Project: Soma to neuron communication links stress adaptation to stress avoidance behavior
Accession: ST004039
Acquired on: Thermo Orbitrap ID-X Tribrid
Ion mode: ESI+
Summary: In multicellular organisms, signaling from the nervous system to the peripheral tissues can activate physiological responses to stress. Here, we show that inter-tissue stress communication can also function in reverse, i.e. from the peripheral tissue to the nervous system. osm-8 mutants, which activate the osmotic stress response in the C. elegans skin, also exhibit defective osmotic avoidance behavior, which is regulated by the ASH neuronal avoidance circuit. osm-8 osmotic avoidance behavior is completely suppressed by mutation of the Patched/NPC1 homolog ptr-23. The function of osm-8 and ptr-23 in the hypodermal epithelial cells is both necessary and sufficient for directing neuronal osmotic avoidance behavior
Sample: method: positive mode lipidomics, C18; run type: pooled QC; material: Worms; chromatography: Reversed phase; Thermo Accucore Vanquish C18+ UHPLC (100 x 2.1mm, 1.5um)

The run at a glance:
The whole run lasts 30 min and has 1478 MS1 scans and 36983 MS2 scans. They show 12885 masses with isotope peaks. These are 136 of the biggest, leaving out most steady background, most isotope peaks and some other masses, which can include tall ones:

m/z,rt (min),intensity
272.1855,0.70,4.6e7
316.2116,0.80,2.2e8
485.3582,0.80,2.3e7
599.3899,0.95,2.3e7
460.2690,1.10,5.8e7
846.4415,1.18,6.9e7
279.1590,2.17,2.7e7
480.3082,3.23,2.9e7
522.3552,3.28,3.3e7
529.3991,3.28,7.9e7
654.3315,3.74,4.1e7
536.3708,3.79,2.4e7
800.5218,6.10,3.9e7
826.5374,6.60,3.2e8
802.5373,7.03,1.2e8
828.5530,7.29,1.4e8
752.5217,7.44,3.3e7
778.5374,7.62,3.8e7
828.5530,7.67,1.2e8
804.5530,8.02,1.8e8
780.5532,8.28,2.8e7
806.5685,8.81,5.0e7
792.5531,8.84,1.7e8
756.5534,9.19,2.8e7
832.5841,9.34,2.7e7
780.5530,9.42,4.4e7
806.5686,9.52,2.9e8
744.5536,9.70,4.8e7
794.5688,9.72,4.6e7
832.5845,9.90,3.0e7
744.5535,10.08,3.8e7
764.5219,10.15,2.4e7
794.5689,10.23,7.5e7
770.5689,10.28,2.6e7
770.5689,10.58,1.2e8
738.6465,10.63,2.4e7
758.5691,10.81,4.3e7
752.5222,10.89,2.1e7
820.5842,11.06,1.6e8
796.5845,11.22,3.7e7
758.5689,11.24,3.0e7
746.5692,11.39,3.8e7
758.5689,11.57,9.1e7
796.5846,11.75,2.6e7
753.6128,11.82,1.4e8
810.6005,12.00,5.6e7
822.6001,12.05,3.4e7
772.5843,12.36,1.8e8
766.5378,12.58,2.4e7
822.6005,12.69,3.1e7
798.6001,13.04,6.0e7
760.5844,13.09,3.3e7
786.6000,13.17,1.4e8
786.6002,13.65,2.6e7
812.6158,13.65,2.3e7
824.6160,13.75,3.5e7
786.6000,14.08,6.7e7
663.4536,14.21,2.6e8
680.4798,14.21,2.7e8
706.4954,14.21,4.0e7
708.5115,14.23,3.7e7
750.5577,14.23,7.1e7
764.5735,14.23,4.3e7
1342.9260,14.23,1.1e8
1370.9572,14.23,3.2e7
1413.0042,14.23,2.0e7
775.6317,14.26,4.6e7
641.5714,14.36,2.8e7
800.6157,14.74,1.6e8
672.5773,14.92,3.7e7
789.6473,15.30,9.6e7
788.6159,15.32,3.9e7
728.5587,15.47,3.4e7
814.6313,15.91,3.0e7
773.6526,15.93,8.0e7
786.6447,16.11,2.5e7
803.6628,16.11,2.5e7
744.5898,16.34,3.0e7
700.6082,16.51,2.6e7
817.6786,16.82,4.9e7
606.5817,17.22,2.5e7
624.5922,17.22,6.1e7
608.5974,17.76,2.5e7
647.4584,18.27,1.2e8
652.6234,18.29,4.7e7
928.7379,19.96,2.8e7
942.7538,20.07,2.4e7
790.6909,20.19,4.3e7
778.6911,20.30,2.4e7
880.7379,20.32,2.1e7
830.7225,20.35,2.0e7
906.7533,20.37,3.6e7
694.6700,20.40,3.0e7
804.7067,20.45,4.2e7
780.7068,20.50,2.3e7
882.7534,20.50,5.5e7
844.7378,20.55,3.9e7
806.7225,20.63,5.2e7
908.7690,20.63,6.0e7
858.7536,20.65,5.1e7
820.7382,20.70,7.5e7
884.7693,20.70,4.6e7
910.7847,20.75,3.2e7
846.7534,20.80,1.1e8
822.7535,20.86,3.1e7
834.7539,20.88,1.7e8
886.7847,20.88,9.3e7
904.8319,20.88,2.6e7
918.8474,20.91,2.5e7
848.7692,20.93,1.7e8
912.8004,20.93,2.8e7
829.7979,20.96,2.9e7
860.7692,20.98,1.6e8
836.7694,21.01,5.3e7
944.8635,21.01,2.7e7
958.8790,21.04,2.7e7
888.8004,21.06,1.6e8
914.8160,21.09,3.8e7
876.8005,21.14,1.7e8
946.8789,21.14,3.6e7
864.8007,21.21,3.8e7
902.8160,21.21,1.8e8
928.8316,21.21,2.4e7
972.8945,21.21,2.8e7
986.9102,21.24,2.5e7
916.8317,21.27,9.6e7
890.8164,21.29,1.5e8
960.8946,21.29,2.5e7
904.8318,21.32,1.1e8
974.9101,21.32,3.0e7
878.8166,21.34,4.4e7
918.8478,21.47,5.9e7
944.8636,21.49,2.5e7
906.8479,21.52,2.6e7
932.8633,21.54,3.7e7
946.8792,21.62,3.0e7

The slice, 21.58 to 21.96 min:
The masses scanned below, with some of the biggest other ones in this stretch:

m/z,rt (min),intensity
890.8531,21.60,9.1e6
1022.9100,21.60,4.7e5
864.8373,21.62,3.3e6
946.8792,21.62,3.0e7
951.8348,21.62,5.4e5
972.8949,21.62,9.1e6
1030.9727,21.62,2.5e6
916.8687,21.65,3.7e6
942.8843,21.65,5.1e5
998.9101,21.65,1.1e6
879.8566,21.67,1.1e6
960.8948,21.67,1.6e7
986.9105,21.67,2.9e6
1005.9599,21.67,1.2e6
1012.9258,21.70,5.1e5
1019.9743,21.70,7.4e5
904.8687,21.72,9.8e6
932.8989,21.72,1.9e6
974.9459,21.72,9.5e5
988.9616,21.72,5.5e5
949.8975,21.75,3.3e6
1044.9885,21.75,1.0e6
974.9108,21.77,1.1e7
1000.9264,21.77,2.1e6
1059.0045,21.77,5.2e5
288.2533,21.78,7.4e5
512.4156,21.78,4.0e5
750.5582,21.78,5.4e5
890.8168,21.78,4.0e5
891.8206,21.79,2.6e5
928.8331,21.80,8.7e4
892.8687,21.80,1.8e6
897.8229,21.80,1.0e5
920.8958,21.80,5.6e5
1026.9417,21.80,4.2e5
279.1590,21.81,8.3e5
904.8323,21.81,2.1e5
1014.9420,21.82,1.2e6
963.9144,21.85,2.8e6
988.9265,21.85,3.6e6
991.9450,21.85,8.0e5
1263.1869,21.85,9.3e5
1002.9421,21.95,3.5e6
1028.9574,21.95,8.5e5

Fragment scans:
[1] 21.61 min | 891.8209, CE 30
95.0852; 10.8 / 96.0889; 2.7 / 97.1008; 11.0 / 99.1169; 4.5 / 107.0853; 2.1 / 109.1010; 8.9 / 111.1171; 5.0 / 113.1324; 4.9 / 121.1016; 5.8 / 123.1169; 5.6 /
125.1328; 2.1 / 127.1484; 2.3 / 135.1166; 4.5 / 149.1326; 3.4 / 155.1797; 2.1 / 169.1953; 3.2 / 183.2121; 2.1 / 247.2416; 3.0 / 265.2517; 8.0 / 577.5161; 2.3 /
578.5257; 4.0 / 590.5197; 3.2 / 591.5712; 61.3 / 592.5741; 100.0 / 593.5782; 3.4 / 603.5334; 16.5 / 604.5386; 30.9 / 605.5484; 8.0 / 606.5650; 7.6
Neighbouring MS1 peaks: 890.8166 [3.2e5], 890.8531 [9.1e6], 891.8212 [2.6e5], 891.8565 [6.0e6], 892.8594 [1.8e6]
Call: Best ion formula, uncertain: C56H108NO6+. The selected precursor is its M+1 isotope peak. The spectrum may be mixed.

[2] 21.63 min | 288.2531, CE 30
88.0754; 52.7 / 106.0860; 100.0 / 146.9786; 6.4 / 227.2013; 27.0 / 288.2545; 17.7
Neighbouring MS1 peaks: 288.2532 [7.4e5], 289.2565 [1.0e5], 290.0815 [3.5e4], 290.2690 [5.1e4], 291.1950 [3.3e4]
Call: Lauryl diethanolamide, CCCCCCCCCCCC(=O)N(CCO)CCO or a close isomer (C16H33NO3, [M+H]+). Likely class: Fatty Acyls.
Ranked candidates for C16H33NO3 [M+H]+: 0.16 Lauryl diethanolamide, CCCCCCCCCCCC(=O)N(CCO)CCO; 0.84 something else
Peaks: m/z 88.0754 C4H10NO+; m/z 106.0860 C4H12NO2+ (C12H22O lost); m/z 288.2545 precursor

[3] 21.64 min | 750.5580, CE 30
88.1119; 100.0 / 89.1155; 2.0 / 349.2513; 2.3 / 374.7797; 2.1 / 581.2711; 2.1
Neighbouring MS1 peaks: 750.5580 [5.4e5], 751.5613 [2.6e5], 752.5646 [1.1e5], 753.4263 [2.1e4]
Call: Formula candidates: C47H77NO4P+, score 0.32. Low-mass fragments fit 88.1119 C5H14N+.

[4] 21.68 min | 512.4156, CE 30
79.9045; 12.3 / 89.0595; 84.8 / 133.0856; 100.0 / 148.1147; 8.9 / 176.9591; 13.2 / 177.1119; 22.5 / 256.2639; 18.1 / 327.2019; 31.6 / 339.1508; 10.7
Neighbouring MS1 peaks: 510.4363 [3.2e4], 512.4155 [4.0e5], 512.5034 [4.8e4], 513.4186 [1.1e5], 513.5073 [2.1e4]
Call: Likely formula C26H54O8 ([M+NH4]+, ion C26H58NO8+).
Peaks: m/z 89.0595 C4H9O2+; m/z 133.0856 C6H13O3+; m/z 177.1119 C8H17O4+; m/z 256.2639 C16H34NO+

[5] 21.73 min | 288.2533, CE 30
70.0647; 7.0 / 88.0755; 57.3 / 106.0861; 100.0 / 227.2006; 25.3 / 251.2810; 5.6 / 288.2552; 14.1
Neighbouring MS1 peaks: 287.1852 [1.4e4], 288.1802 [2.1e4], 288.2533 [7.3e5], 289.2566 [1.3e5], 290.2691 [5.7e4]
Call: Lauryl diethanolamide, CCCCCCCCCCCC(=O)N(CCO)CCO or a close isomer (C16H33NO3, [M+H]+). Likely class: Fatty Acyls.
Ranked candidates for C16H33NO3 [M+H]+: 0.16 Lauryl diethanolamide, CCCCCCCCCCCC(=O)N(CCO)CCO; 0.84 something else
Peaks: m/z 70.0647 C4H8N+; m/z 88.0755 C4H10NO+; m/z 106.0861 C4H12NO2+ (C12H22O lost); m/z 227.2006 C14H27O2+ (C2H7NO lost); m/z 288.2552 precursor

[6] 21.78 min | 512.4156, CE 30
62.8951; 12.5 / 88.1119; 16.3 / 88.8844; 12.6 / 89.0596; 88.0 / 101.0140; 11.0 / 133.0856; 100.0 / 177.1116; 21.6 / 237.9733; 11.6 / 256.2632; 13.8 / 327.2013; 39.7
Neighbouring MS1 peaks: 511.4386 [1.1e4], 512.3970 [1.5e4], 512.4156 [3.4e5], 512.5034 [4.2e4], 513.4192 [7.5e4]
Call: Likely formula C26H54O8 ([M+NH4]+, ion C26H58NO8+). Likely class: Organooxygen compounds.
Peaks: m/z 89.0596 C4H9O2+; m/z 133.0856 C6H13O3+; m/z 177.1116 C8H17O4+; m/z 256.2632 C16H34NO+; m/z 327.2013 C14H31O8+ (C12H27N lost)

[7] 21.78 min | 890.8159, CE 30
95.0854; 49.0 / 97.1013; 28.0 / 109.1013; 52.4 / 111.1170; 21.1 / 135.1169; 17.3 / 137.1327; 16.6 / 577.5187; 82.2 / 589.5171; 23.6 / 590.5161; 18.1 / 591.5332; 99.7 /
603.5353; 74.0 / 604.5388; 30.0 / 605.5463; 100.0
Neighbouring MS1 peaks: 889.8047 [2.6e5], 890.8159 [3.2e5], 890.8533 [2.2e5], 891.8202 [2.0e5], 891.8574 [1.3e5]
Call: Level 3: TG 53:2 | C56H104O6 | [M+NH4]+.
Peaks: m/z 95.0854 C7H11+; m/z 97.1013 C7H13+; m/z 109.1013 C8H13+; m/z 111.1170 C8H15+; m/z 135.1169 C10H15+; m/z 137.1327 C10H17+; m/z 577.5187 C37H69O4+; m/z 589.5171 C38H69O4+; m/z 591.5332 C38H71O4+; m/z 603.5353 C39H71O4+

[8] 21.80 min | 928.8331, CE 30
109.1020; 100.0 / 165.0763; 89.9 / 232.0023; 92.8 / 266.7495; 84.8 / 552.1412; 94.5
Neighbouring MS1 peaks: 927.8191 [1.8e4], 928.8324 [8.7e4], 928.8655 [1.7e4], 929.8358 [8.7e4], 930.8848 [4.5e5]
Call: Best ion formula, uncertain: C59H110NO6+. A better scan would help confirm this.

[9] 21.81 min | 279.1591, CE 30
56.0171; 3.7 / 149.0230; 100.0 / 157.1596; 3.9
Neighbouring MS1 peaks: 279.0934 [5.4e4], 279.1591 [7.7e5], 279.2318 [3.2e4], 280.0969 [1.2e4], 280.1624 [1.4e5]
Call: Best ion formula, uncertain: C16H23O4+. Likely class: Benzene and substituted derivatives.
Ranked candidates for C16H22O4 [M+H]+: 0.26 Dibutyl phthalate, CCCCOC(=O)c1ccccc1C(=O)OCCCC; 0.04 Octyl hydrogen phthalate, CCCCCCCCOC(=O)c1ccccc1C(=O)O; 0.04 Diisobutyl phthalate, CC(C)COC(=O)c1ccccc1C(=O)OCC(C)C; 0.66 something else
Peaks: m/z 149.0230 C8H5O3+ (C8H18O lost)

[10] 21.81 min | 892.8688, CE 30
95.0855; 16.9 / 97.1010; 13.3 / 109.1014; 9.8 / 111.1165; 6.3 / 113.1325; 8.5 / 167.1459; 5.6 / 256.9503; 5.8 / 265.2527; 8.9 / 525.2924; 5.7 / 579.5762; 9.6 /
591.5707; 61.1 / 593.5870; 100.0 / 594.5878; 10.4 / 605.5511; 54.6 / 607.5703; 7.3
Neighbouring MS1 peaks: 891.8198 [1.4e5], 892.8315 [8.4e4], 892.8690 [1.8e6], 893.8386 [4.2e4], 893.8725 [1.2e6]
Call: Best ion formula, uncertain: C57H114NO5+.
Peaks: m/z 95.0855 C7H11+; m/z 97.1010 C7H13+; m/z 109.1014 C8H13+; m/z 111.1165 C8H15+; m/z 113.1325 C8H17+; m/z 265.2527 C18H33O+; m/z 591.5707 C39H75O3+; m/z 593.5870 C39H77O3+

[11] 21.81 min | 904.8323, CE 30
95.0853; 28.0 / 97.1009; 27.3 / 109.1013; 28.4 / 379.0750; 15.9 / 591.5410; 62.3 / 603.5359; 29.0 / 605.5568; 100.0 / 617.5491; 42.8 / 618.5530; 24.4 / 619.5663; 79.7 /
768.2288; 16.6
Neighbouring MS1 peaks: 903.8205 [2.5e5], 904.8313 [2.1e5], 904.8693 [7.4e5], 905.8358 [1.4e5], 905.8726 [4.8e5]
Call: Ion formula C57H110NO6+; adduct and structure open. The spectrum may be mixed.

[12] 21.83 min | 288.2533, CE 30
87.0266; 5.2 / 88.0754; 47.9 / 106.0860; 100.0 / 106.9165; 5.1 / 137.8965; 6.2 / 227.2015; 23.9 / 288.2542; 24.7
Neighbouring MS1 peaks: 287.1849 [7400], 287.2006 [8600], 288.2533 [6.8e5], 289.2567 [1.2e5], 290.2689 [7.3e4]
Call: Lauryl diethanolamide, CCCCCCCCCCCC(=O)N(CCO)CCO or a close isomer (C16H33NO3, [M+H]+). Likely class: Fatty Acyls.
Ranked candidates for C16H33NO3 [M+H]+: 0.16 Lauryl diethanolamide, CCCCCCCCCCCC(=O)N(CCO)CCO; 0.84 something else
Peaks: m/z 88.0754 C4H10NO+; m/z 106.0860 C4H12NO2+ (C12H22O lost); m/z 288.2542 precursor

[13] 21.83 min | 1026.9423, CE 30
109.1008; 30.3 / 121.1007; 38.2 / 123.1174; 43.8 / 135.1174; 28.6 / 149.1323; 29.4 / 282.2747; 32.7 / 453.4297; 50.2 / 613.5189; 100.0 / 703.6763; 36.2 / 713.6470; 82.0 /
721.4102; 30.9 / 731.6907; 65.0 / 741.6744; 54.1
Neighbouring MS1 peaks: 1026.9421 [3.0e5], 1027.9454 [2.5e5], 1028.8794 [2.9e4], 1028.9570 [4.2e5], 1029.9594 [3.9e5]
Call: Best ion formula, uncertain: C66H124NO6+.
Peaks: m/z 109.1008 C8H13+; m/z 121.1007 C9H13+; m/z 123.1174 C9H15+; m/z 135.1174 C10H15+; m/z 149.1323 C11H17+; m/z 453.4297 C29H57O3+; m/z 613.5189 C40H69O4+; m/z 731.6907 C48H91O4+; m/z 741.6744 C49H89O4+

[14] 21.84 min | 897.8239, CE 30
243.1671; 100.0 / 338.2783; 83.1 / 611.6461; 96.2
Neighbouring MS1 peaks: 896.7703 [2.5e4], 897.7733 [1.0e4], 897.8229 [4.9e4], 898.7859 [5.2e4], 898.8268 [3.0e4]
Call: Ion formula C57H110NaO5+; adduct and structure open. Likely class: Glycerolipids. This ion alone may not settle the call.

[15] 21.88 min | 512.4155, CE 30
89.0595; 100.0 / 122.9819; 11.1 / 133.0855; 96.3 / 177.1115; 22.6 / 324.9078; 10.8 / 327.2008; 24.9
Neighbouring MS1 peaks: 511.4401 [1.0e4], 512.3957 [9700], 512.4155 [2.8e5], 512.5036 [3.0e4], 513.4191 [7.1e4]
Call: Likely formula C26H54O8 ([M+NH4]+, ion C26H58NO8+). Likely class: Organooxygen compounds.
Peaks: m/z 89.0595 C4H9O2+; m/z 133.0855 C6H13O3+; m/z 177.1115 C8H17O4+; m/z 327.2008 C14H31O8+ (C12H27N lost)

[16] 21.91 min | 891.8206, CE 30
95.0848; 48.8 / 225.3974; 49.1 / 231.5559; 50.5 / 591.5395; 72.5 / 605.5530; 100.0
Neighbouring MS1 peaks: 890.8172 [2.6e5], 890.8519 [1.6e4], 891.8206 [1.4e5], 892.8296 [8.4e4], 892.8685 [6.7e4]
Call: Ion formula C56H108NO6+; adduct and structure open. The selected precursor is its M+1 isotope peak.

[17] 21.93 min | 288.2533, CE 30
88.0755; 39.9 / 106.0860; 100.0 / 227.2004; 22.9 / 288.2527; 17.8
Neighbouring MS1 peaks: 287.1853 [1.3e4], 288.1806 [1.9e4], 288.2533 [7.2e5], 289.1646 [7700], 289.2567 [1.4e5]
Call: Lauryl diethanolamide, CCCCCCCCCCCC(=O)N(CCO)CCO or a close isomer (C16H33NO3, [M+H]+).
Ranked candidates for C16H33NO3 [M+H]+: 0.16 Lauryl diethanolamide, CCCCCCCCCCCC(=O)N(CCO)CCO; 0.84 something else
Peaks: m/z 88.0755 C4H10NO+; m/z 106.0860 C4H12NO2+ (C12H22O lost); m/z 227.2004 C14H27O2+ (C2H7NO lost); m/z 288.2527 precursor

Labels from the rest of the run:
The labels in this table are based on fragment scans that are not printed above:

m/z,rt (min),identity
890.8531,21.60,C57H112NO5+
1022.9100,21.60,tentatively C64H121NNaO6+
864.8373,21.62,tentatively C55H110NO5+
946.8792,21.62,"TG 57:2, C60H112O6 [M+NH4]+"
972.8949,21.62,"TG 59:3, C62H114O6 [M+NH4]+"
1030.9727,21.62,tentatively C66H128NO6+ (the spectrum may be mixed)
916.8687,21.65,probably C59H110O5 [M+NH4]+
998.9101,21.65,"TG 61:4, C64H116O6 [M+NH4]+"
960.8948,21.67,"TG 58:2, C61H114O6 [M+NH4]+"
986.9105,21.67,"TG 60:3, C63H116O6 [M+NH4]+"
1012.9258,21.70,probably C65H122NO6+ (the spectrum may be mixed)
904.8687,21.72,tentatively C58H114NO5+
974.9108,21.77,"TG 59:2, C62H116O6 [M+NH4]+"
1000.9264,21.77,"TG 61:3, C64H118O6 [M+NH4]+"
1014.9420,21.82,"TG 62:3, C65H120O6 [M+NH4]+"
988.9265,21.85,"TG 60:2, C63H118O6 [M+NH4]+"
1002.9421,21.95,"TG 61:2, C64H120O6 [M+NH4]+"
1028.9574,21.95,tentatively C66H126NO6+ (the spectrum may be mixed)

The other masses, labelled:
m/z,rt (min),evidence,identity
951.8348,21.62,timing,probably [M+Na]+ of the molecule that gives 946.8792 (TG 57:2)
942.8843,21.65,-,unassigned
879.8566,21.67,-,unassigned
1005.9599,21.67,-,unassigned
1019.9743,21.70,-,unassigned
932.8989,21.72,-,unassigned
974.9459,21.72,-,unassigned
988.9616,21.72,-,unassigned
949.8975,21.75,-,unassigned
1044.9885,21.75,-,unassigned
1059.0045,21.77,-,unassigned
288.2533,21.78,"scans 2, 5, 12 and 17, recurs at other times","Lauryl diethanolamide or an isomer, C16H33NO3 [M+H]+, usually a lab contaminant (perhaps background, or a peak's tail)"
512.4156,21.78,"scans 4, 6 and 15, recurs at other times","probably C26H54O8 [M+NH4]+ (perhaps background, or a peak's tail)"
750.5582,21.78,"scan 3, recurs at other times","unassigned (perhaps background, or a peak's tail)"
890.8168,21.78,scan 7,"TG 53:2, C56H104O6 [M+NH4]+"
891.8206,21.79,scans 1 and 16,perhaps an isotope peak of C56H108NO6+
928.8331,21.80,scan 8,tentatively C59H110NO6+
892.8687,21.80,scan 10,tentatively C57H114NO5+
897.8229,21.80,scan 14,probably C57H110NaO5+
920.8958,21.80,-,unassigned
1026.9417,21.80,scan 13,tentatively C66H124NO6+
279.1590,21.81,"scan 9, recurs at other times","tentatively C16H23O4+ (perhaps background, or a peak's tail)"
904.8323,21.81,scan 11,probably C57H110NO6+ (the spectrum may be mixed)
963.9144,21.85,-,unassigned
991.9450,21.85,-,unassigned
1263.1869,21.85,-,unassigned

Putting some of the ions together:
- At 21.62 min, 2 masses probably come from one molecule, TG 57:2 (C60H112O6): 946.8792 [M+NH4]+ and 951.8348 [M+Na]+.